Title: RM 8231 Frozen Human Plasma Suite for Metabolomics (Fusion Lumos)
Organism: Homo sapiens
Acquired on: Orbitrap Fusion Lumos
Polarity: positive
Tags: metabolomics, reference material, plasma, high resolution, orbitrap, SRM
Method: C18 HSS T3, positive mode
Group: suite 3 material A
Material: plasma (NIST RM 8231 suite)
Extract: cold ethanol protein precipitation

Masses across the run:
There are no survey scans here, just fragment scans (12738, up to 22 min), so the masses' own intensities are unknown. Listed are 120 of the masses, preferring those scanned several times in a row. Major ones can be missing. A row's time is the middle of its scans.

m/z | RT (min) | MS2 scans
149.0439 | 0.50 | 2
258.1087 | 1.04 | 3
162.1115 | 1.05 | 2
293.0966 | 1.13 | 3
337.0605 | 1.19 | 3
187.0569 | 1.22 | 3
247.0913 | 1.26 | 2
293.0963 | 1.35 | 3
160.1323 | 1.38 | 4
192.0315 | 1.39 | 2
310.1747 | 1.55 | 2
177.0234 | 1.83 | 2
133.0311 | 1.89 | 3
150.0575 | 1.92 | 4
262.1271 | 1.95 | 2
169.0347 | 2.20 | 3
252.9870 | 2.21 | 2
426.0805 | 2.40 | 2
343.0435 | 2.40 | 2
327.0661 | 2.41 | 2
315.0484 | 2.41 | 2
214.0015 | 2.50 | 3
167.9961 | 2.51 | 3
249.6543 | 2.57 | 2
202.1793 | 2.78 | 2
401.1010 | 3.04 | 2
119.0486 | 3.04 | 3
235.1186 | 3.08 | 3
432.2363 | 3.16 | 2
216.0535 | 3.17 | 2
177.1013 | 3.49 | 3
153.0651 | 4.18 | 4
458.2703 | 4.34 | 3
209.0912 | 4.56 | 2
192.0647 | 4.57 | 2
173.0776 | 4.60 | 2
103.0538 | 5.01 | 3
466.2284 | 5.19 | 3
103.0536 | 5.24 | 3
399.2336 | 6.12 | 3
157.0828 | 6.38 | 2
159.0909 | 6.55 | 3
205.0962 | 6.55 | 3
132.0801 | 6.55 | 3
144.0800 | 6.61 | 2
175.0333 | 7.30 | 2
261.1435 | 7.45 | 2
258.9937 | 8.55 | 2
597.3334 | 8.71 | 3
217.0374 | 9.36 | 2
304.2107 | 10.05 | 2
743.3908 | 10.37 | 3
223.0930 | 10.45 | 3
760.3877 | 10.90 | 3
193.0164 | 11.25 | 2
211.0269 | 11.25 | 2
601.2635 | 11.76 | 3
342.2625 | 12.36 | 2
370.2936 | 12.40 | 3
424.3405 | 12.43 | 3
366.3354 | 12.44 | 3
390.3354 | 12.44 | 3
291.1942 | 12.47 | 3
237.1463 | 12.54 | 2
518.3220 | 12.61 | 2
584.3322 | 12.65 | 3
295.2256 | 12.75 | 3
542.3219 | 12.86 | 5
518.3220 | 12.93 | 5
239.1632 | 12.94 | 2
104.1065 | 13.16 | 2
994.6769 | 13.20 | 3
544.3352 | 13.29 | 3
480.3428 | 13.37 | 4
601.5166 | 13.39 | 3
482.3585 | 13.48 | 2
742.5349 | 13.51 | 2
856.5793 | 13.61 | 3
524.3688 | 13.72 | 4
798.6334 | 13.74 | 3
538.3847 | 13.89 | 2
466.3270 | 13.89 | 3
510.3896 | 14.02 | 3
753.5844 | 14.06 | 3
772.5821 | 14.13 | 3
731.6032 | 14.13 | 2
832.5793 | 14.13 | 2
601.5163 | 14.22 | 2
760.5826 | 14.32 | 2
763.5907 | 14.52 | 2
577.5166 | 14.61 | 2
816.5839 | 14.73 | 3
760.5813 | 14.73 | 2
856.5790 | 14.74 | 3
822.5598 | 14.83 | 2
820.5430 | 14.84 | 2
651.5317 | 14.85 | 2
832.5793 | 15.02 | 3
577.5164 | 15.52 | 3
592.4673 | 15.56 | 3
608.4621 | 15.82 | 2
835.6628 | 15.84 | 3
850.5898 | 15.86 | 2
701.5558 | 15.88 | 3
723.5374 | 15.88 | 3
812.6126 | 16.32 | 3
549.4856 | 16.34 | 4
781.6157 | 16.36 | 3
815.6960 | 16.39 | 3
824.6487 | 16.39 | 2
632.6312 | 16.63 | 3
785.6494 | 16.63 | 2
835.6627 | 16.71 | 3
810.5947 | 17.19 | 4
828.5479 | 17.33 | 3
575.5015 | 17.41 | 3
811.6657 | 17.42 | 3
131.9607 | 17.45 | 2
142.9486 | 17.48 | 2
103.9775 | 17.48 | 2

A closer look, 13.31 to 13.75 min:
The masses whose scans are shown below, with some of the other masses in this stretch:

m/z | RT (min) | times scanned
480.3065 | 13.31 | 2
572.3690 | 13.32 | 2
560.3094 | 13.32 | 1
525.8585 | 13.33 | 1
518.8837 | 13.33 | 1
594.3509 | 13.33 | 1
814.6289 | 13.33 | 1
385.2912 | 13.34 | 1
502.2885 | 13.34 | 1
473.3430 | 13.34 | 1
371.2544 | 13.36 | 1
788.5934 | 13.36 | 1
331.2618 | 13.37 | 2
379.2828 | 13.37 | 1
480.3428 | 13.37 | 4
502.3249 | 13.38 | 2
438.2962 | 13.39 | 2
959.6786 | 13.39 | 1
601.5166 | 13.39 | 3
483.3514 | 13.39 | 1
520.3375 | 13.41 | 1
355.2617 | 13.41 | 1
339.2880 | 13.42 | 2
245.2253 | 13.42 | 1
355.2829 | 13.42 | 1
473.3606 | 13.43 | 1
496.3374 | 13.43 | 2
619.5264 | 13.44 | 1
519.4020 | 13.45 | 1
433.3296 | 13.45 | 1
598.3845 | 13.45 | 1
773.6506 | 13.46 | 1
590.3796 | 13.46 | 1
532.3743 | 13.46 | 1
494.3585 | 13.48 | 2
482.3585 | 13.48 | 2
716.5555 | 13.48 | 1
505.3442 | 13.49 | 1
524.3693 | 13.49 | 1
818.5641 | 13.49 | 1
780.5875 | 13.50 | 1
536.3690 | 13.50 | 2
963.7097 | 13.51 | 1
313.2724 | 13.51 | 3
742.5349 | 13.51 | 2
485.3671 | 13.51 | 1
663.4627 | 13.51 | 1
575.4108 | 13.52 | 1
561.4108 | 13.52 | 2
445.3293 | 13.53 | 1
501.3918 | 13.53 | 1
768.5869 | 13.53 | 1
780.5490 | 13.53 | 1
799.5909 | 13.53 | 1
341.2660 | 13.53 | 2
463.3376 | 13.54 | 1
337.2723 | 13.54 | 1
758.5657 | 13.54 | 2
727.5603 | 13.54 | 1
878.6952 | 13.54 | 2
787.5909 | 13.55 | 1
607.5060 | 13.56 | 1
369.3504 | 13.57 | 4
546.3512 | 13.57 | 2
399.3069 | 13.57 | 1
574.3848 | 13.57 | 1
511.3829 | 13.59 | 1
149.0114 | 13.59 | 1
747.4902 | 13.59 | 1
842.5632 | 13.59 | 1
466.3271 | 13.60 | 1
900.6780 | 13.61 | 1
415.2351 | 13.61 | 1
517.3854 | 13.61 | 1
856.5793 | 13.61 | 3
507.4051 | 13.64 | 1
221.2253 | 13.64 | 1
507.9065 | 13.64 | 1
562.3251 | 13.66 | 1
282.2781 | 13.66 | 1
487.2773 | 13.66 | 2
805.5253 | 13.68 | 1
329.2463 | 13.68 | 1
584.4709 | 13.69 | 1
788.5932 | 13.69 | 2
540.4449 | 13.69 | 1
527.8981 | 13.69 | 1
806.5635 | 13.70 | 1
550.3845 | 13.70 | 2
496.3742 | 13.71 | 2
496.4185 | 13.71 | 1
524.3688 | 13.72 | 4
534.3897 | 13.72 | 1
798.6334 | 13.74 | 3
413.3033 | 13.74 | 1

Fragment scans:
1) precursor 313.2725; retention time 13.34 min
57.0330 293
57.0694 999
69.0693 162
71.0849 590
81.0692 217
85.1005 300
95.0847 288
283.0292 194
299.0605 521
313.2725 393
A weak lead: MG 16:0, C19H38O4, [M+H-H2O]+. Estimated probability 0.62.
Fragment ions:
- 57.0330 = C3H5O+
- 57.0694 = C4H9+
- 69.0693 = C5H9+
- 71.0849 = C5H11+
- 81.0692 = C6H9+
- 85.1005 = C6H13+
- 95.0847 = C7H11+
- 313.2725 = C19H37O3+ precursor

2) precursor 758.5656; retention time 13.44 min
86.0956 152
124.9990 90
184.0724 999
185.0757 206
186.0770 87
A weak lead: PC 34:2, C42H80NO8P, [M+H]+. Estimated probability 0.52.
Fragment ions:
- 86.0956 = C5H12N+
- 124.9990 = C2H6O4P+
- 184.0724 = C5H15NO4P+

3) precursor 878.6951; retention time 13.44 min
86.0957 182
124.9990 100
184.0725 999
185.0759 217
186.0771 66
Level 3: PC O-44:5 | C52H96NO7P | [M+H]+. Sum composition; the individual chains are not resolved.
Fragment ions:
- 86.0957 = C5H12N+
- 124.9990 = C2H6O4P+
- 184.0725 = C5H15NO4P+

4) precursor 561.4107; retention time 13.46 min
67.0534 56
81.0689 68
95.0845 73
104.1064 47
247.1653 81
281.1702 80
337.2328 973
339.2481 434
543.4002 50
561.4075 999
Small ions: 95.0845 C7H11+, 81.0689 C6H9+, 67.0534 C5H7+.

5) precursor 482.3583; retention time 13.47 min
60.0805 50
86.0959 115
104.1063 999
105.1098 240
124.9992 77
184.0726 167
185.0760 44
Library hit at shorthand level: LPC O-16:0 | C24H52NO6P | [M+H]+. Belongs to ether lysophosphatidylcholine.
Fragment ions:
- 60.0805 = C3H10N+
- 86.0959 = C5H12N+
- 104.1063 = C5H14NO+
- 124.9992 = C2H6O4P+
- 184.0726 = C5H15NO4P+

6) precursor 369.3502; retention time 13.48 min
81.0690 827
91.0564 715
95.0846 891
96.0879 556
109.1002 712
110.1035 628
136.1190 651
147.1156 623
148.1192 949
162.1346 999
Ion formula probably C27H45+. Some main peaks are unassigned, so the spectrum may be mixed.

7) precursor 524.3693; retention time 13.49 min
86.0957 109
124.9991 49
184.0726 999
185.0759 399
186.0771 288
Level 3: LPC 18:0 | C26H54NO7P | [M+H]+. The spectrum gives chain length, not branching or attachment site.
Fragment ions:
- 86.0957 = C5H12N+
- 124.9991 = C2H6O4P+
- 184.0726 = C5H15NO4P+

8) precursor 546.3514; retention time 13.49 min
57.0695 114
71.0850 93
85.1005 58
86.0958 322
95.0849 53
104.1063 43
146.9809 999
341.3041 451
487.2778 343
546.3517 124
Elutes with scan 7, and together they fit one molecule, C26H54NO7P, as [M+H]+ there and [M+Na]+ here. The ion is then C26H54NNaO7P+.
Fragment ions:
- 57.0695 = C4H9+
- 71.0850 = C5H11+
- 85.1005 = C6H13+
- 86.0958 = C5H12N+
- 95.0849 = C7H11+
- 104.1063 = C5H14NO+
- 146.9809 = C2H5NaO4P+
- 341.3041 = C24H39N+•
- 546.3517 = C26H54NNaO7P+ precursor

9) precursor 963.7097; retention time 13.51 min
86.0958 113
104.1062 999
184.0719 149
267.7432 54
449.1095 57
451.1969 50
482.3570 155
Elutes with scan 5, and the two masses fit one molecule, C24H52NO6P, as [M+H]+ there and [2M+H]+ here. Probably LPC O-16:0, C24H52NO6P, as [2M+H]+. This ion alone may not settle the call. Estimated probability 0.84.
Fragment ions:
- 86.0958 = C5H12N+
- 104.1062 = C5H14NO+
- 184.0719 = C5H15NO4P+
- 482.3570 = C24H53NO6P+

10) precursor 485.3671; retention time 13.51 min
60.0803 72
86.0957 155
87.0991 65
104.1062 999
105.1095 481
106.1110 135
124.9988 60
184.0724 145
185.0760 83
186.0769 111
Small ions: 104.1062 C5H14NO+, 86.0957 C5H12N+, 60.0803 C3H10N+. Possible markers: 104.1062 (choline).

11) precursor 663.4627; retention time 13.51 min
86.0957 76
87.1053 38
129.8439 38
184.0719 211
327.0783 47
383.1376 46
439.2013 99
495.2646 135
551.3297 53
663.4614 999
Small ions: 86.0957 C5H12N+.

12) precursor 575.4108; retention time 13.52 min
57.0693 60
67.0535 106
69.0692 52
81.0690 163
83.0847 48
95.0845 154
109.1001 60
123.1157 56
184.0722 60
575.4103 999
Small ions: 123.1157 C9H15+, 109.1001 C8H13+, 95.0845 C7H11+, 83.0847 C6H11+, 81.0690 C6H9+, 69.0692 C5H9+, 67.0535 C5H7+, 57.0693 C4H9+.

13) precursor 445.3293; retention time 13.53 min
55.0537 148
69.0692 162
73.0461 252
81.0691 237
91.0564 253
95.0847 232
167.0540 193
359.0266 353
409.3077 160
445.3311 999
Neutral losses: 2 H2O to 409.3077. Small ions: 95.0847 C7H11+, 81.0691 C6H9+, 69.0692 C5H9+, 55.0537 C4H7+.

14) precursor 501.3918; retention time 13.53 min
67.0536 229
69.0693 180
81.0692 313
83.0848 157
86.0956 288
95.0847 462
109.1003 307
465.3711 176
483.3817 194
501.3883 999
Small ions: 109.1003 C8H13+, 95.0847 C7H11+, 86.0956 C5H12N+, 83.0848 C6H11+, 81.0692 C6H9+, 69.0693 C5H9+, 67.0536 C5H7+. Possible markers: 86.0956 (leucine or isoleucine immonium).

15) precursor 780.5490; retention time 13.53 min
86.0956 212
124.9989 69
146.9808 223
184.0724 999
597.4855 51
A weak lead: PC 36:5, C44H78NO8P, [M+H]+. Estimated probability 0.68.
Fragment ions:
- 86.0956 = C5H12N+
- 124.9989 = C2H6O4P+
- 184.0724 = C5H15NO4P+

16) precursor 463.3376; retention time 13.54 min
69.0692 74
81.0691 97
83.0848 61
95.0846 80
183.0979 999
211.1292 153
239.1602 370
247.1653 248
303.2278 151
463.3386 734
Small ions: 95.0846 C7H11+, 83.0848 C6H11+, 81.0691 C6H9+, 69.0692 C5H9+.

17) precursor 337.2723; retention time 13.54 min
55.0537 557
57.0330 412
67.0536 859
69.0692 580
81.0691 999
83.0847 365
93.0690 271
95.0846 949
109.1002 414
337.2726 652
Probably MG 18:2, C21H38O4, as [M+H-H2O]+. Estimated probability 0.70.
Fragment ions:
- 55.0537 = C4H7+
- 57.0330 = C3H5O+
- 67.0536 = C5H7+
- 69.0692 = C5H9+
- 81.0691 = C6H9+
- 83.0847 = C6H11+
- 93.0690 = C7H9+
- 95.0846 = C7H11+
- 109.1002 = C8H13+
- 337.2726 = C21H37O3+ precursor

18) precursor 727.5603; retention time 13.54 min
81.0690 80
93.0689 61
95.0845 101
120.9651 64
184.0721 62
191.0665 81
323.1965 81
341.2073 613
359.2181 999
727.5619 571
A weak lead: CE 20:4;O2, C47H76O4, [M+Na]+. Estimated probability 0.55.
Fragment ions:
- 81.0690 = C6H9+
- 93.0689 = C7H9+
- 95.0845 = C7H11+
- 191.0665 = C9H12NaO3+
- 323.1965 = C20H28NaO2+
- 359.2181 = C22H31O4+
- 727.5619 = C47H76NaO4+ precursor

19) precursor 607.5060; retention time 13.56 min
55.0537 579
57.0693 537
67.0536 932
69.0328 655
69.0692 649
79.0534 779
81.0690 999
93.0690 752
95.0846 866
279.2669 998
Ion formula probably C41H67O3+.
Fragment ions:
- 55.0537 = C4H7+
- 57.0693 = C4H9+
- 67.0536 = C5H7+
- 69.0328 = C4H5O+
- 69.0692 = C5H9+
- 79.0534 = C6H7+
- 81.0690 = C6H9+
- 93.0690 = C7H9+
- 95.0846 = C7H11+
- 279.2669 = C19H35O+

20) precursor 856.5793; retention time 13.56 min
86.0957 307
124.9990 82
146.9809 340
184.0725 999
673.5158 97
Ion formula C48H84NNaO8P+; adduct and structure open. Estimated probability 0.96. Likely class: Glycerophospholipids. This ion alone may not settle the call.
Fragment ions:
- 86.0957 = C5H12N+
- 146.9809 = C2H5NaO4P+
- 673.5158 = C45H69O4+

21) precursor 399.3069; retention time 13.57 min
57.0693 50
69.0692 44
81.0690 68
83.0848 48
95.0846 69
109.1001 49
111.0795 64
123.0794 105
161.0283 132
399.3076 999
Small ions: 123.0794 C8H11O+, 111.0795 C7H11O+, 109.1001 C8H13+, 95.0846 C7H11+, 83.0848 C6H11+, 81.0690 C6H9+, 69.0692 C5H9+, 57.0693 C4H9+.

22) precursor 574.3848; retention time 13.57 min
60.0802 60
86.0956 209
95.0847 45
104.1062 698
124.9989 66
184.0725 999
Ion C30H57NO7P+, likely [M+H]+ of C30H56NO7P; structure open. Estimated probability 0.98. Likely class: Glycerophospholipids.
Fragment ions:
- 60.0802 = C3H10N+
- 86.0956 = C5H12N+
- 95.0847 = C7H11+
- 104.1062 = C5H14NO+
- 124.9989 = C2H6O4P+
- 184.0725 = C5H15NO4P+

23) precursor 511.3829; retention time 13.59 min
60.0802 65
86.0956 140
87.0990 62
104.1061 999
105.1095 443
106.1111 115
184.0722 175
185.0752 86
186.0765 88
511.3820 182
Small ions: 104.1061 C5H14NO+, 86.0956 C5H12N+, 60.0802 C3H10N+. Possible markers: 104.1061 (choline).

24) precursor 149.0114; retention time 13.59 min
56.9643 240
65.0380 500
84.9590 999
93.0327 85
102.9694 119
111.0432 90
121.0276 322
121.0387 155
Probably not a sample metabolite as such: calcium adduct ion, CaC3H9O4+. This scan alone may not settle the call. Estimated probability 0.94.

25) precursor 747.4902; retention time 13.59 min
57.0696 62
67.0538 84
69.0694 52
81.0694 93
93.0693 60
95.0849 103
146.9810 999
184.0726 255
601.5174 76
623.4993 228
Ion formula probably C41H73NaO8P+. This ion alone may not settle the call. Estimated probability 0.83.
Fragment ions:
- 57.0696 = C4H9+
- 67.0538 = C5H7+
- 69.0694 = C5H9+
- 81.0694 = C6H9+
- 93.0693 = C7H9+
- 95.0849 = C7H11+
- 146.9810 = C2H5NaO4P+

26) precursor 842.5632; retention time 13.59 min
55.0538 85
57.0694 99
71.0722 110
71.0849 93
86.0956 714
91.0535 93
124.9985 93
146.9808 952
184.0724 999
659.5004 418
Ion formula probably C47H82NNaO8P+. Estimated probability 0.84. Likely class: Glycerophospholipids.
Fragment ions:
- 55.0538 = C4H7+
- 57.0694 = C4H9+
- 71.0849 = C5H11+
- 86.0956 = C5H12N+
- 91.0535 = C7H7+
- 146.9808 = C2H5NaO4P+
- 659.5004 = C44H67O4+

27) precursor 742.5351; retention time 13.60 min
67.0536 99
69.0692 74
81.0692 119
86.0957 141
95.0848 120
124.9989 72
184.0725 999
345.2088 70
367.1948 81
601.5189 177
Ion formula C41H77NO8P+; adduct and structure open. Estimated probability 1.00. Likely class: Glycerophospholipids.
Fragment ions:
- 67.0536 = C5H7+
- 69.0692 = C5H9+
- 81.0692 = C6H9+
- 86.0957 = C5H12N+
- 95.0848 = C7H11+
- 124.9989 = C2H6O4P+
- 184.0725 = C5H15NO4P+

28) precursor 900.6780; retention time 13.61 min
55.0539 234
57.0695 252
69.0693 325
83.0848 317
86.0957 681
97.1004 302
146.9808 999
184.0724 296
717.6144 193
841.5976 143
Elutes with scan 3, and together they fit one molecule, C52H96NO7P, as [M+H]+ there and [M+Na]+ here. Probably PC O-44:5, C52H96NO7P, as [M+Na]+. This ion alone may not settle the call. Estimated probability 0.90.
Fragment ions:
- 55.0539 = C4H7+
- 57.0695 = C4H9+
- 69.0693 = C5H9+
- 83.0848 = C6H11+
- 86.0957 = C5H12N+
- 97.1004 = C7H13+
- 146.9808 = C2H5NaO4P+
- 717.6144 = C49H81O3+

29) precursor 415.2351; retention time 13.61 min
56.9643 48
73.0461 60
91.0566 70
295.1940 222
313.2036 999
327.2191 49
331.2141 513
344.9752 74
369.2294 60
Tentative formulas, best first: C19H35N4O4S+, score 0.36.

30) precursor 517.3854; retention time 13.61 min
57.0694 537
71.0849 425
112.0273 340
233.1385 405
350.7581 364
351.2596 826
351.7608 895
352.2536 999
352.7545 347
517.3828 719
Small ions: 71.0849 C5H11+, 57.0694 C4H9+.

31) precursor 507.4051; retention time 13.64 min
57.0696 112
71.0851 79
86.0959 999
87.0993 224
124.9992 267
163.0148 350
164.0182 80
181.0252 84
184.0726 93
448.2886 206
Small ions: 86.0959 C5H12N+, 71.0851 C5H11+, 57.0696 C4H9+.

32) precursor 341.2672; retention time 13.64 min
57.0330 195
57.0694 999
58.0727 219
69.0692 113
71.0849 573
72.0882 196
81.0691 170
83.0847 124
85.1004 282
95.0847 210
Ion formula probably C20H37O4+. The call may need more than this one scan. Estimated probability 0.68.
Fragment ions:
- 57.0330 = C3H5O+
- 57.0694 = C4H9+
- 69.0692 = C5H9+
- 71.0849 = C5H11+
- 81.0691 = C6H9+
- 83.0847 = C6H11+
- 85.1004 = C6H13+
- 95.0847 = C7H11+

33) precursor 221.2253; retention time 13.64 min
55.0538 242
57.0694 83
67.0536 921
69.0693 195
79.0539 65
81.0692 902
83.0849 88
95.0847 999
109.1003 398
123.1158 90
Ion formula C16H29+; adduct and structure open. Estimated probability 1.00.
Fragment ions:
- 55.0538 = C4H7+
- 57.0694 = C4H9+
- 67.0536 = C5H7+
- 69.0693 = C5H9+
- 79.0539 = C6H7+
- 81.0692 = C6H9+
- 83.0849 = C6H11+
- 95.0847 = C7H11+
- 109.1003 = C8H13+
- 123.1158 = C9H15+ (C7H14 lost)

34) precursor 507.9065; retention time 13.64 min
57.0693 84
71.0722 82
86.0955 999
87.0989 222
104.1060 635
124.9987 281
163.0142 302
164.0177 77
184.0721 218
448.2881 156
Small ions: 104.1060 C5H14NO+, 86.0955 C5H12N+, 57.0693 C4H9+. Possible markers: 104.1060 (choline).

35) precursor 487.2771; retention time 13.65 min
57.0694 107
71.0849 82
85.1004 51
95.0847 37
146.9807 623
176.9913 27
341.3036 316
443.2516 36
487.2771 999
Ion formula C23H45NaO7P+; adduct and structure open. Estimated probability 0.90. Likely class: Glycerophospholipids. Possibly formed in the source.
Fragment ions:
- 57.0694 = C4H9+
- 71.0849 = C5H11+
- 85.1004 = C6H13+
- 95.0847 = C7H11+
- 146.9807 = C2H5NaO4P+
- 176.9913 = C3H7NaO5P+
- 341.3036 = C21H41O3+
- 487.2771 = C23H45NaO7P+ precursor

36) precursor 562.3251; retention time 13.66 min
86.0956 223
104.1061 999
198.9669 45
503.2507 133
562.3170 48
A weak lead: LPC 18:0, C26H54NO7P, [M+K]+. Estimated probability 0.56.
Fragment ions:
- 86.0956 = C5H12N+
- 104.1061 = C5H14NO+
- 503.2507 = C23H45KO7P+ (C3H9N lost)
- 562.3170 = C26H54KNO7P+ precursor

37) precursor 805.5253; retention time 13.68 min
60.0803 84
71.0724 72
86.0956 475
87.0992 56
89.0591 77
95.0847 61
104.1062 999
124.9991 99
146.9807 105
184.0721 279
Small ions: 104.1062 C5H14NO+, 95.0847 C7H11+, 89.0591 C4H9O2+, 86.0956 C5H12N+, 60.0803 C3H10N+. Possible markers: 104.1062 (choline).

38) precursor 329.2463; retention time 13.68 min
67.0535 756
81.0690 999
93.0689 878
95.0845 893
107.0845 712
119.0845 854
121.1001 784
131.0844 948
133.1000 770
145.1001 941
Lipid FA 22:6 (C22H32O2, [M+H]+), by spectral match. Double-bond position and branching are not determined. Compound class: fatty acid.
Fragment ions:
- 67.0535 = C5H7+
- 81.0690 = C6H9+
- 93.0689 = C7H9+
- 95.0845 = C7H11+
- 107.0845 = C8H11+
- 119.0845 = C9H11+
- 121.1001 = C9H13+
- 131.0844 = C10H11+
- 133.1000 = C10H13+
- 145.1001 = C11H13+

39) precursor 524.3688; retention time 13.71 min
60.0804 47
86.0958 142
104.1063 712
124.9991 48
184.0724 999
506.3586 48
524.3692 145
Appears at about the same time as scan 36, and together they fit one molecule, C26H54NO7P, as [M+K]+ there and [M+H]+ here. Lipid: LPC 18:0 (C26H54NO7P, [M+H]+). Branching and the place of the chain on the backbone are not determined.
Fragment ions:
- 60.0804 = C3H10N+
- 86.0958 = C5H12N+
- 104.1063 = C5H14NO+
- 124.9991 = C2H6O4P+
- 184.0724 = C5H15NO4P+
- 524.3692 = C26H55NO7P+ precursor

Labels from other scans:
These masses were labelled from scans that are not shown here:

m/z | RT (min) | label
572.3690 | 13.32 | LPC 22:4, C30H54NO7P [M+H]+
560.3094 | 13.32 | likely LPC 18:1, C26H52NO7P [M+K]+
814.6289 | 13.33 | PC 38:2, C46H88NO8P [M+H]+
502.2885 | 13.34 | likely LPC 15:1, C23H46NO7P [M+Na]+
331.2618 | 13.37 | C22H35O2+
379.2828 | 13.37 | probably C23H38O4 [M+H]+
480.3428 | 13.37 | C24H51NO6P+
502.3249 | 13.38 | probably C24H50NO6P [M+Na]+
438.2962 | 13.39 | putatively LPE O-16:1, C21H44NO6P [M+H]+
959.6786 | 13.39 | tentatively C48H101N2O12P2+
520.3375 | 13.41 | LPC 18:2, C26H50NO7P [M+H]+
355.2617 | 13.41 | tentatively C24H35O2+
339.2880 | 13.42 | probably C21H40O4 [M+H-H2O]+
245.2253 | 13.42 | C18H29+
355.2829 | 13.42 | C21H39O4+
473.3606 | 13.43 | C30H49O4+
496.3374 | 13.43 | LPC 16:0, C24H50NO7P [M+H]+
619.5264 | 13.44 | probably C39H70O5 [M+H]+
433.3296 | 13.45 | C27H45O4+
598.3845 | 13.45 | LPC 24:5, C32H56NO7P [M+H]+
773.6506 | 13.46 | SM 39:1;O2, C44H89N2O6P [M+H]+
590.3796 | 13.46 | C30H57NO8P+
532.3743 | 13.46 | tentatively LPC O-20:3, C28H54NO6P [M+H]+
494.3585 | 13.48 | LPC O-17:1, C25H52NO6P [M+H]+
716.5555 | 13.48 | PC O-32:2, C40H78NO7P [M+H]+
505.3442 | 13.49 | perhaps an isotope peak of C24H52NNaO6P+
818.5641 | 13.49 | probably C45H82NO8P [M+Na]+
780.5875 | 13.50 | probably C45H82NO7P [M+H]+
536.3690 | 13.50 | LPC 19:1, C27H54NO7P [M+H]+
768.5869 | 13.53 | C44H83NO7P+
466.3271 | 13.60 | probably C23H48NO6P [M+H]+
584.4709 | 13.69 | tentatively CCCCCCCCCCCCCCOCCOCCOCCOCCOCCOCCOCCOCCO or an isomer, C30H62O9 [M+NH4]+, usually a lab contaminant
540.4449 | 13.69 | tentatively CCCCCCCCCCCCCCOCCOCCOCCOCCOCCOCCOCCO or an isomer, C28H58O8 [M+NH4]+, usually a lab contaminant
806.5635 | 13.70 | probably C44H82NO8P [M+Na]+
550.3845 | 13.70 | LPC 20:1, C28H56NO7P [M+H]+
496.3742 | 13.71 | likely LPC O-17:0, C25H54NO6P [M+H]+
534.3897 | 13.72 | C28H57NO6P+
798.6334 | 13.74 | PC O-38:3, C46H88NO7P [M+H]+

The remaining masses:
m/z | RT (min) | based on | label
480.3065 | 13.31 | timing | probably [M+H]+ of the molecule that gives 502.2885 (likely LPC 15:1)
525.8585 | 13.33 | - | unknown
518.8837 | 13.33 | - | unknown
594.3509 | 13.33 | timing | probably [M+Na]+ of the molecule that gives 572.3690 (LPC 22:4)
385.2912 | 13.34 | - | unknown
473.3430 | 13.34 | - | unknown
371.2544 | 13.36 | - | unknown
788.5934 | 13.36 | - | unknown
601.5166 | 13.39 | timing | probably [M+H-H2O]+ of the molecule that gives 619.5264 (C39H70O5)
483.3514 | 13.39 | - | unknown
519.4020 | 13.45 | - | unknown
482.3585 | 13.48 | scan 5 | putatively LPC O-16:0, C24H52NO6P [M+H]+
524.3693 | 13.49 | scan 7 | LPC 18:0, C26H54NO7P [M+H]+
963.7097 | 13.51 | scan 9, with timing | probably [2M+H]+ of the molecule that gives 482.3585 (putatively LPC O-16:0)
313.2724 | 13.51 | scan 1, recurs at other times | tentatively MG 16:0, C19H38O4 [M+H-H2O]+ (perhaps background, or a peak's tail)
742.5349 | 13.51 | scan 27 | C41H77NO8P+
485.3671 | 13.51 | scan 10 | unknown
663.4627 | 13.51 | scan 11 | unknown
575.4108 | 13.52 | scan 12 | unknown
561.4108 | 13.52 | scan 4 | unknown
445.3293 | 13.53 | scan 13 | unknown
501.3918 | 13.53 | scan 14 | unknown
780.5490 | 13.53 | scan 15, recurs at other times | tentatively PC 36:5, C44H78NO8P [M+H]+ (perhaps background, or a peak's tail)
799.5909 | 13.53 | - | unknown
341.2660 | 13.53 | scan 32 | tentatively C20H37O4+
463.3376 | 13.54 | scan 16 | unknown
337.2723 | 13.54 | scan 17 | likely MG 18:2, C21H38O4 [M+H-H2O]+
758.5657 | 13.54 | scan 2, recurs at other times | tentatively PC 34:2, C42H80NO8P [M+H]+ (perhaps background, or a peak's tail)
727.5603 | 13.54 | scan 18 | tentatively CE 20:4;O2, C47H76O4 [M+Na]+
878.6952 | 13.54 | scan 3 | PC O-44:5, C52H96NO7P [M+H]+
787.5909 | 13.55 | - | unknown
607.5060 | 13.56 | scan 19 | tentatively C41H67O3+
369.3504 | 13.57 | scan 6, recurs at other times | tentatively C27H45+ (the spectrum may be mixed) (perhaps background, or a peak's tail)
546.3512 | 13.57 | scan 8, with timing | probably [M+Na]+ of the molecule that gives 524.3693 (LPC 18:0)
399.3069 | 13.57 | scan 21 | unknown
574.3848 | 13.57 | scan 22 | probably C30H56NO7P [M+H]+
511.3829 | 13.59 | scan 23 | unknown
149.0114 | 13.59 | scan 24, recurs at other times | probably a calcium adduct ion (perhaps background, or a peak's tail)
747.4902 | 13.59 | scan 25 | tentatively C41H73NaO8P+
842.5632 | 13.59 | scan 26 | tentatively C47H82NNaO8P+
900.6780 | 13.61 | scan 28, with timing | probably [M+Na]+ of the molecule that gives 878.6952 (PC O-44:5)
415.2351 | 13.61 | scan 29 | unknown
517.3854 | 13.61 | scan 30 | unknown
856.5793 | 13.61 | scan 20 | probably C48H84NNaO8P+
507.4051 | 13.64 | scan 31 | unknown
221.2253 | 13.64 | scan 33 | C16H29+
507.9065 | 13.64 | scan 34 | unknown
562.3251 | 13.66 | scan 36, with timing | probably [M+K]+ of the molecule that gives 524.3688 (LPC 18:0)
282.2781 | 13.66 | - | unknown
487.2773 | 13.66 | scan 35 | C23H45NaO7P+
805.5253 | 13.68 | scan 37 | unknown
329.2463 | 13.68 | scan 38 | putatively FA 22:6, C22H32O2 [M+H]+
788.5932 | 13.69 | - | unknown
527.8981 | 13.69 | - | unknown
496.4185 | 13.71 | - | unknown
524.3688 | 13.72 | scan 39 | LPC 18:0, C26H54NO7P [M+H]+
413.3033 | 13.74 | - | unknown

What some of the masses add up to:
- At 13.32 min, 2 masses probably come from one molecule, LPC 22:4 (C30H54NO7P): 572.3690 [M+H]+ and 594.3509 [M+Na]+.
- At 13.34 min, 2 masses probably come from one molecule, likely LPC 15:1 (C23H46NO7P): 502.2885 [M+Na]+ and 480.3065 [M+H]+.
- At 13.44 min, 2 masses probably come from one molecule, C39H70O5: 619.5264 [M+H]+ and 601.5166 [M+H-H2O]+.
- At 13.48 min, 2 masses probably come from one molecule, putatively LPC O-16:0 (C24H52NO6P): 482.3585 [M+H]+ and 963.7097 [2M+H]+.
- At 13.49 min, 2 masses probably come from one molecule, LPC 18:0 (C26H54NO7P): 524.3693 [M+H]+ and 546.3512 [M+Na]+.
- At 13.54 min, 2 masses probably come from one molecule, PC O-44:5 (C52H96NO7P): 878.6952 [M+H]+ and 900.6780 [M+Na]+.
- At 13.72 min, 2 masses probably come from one molecule, LPC 18:0 (C26H54NO7P): 524.3688 [M+H]+ and 562.3251 [M+K]+.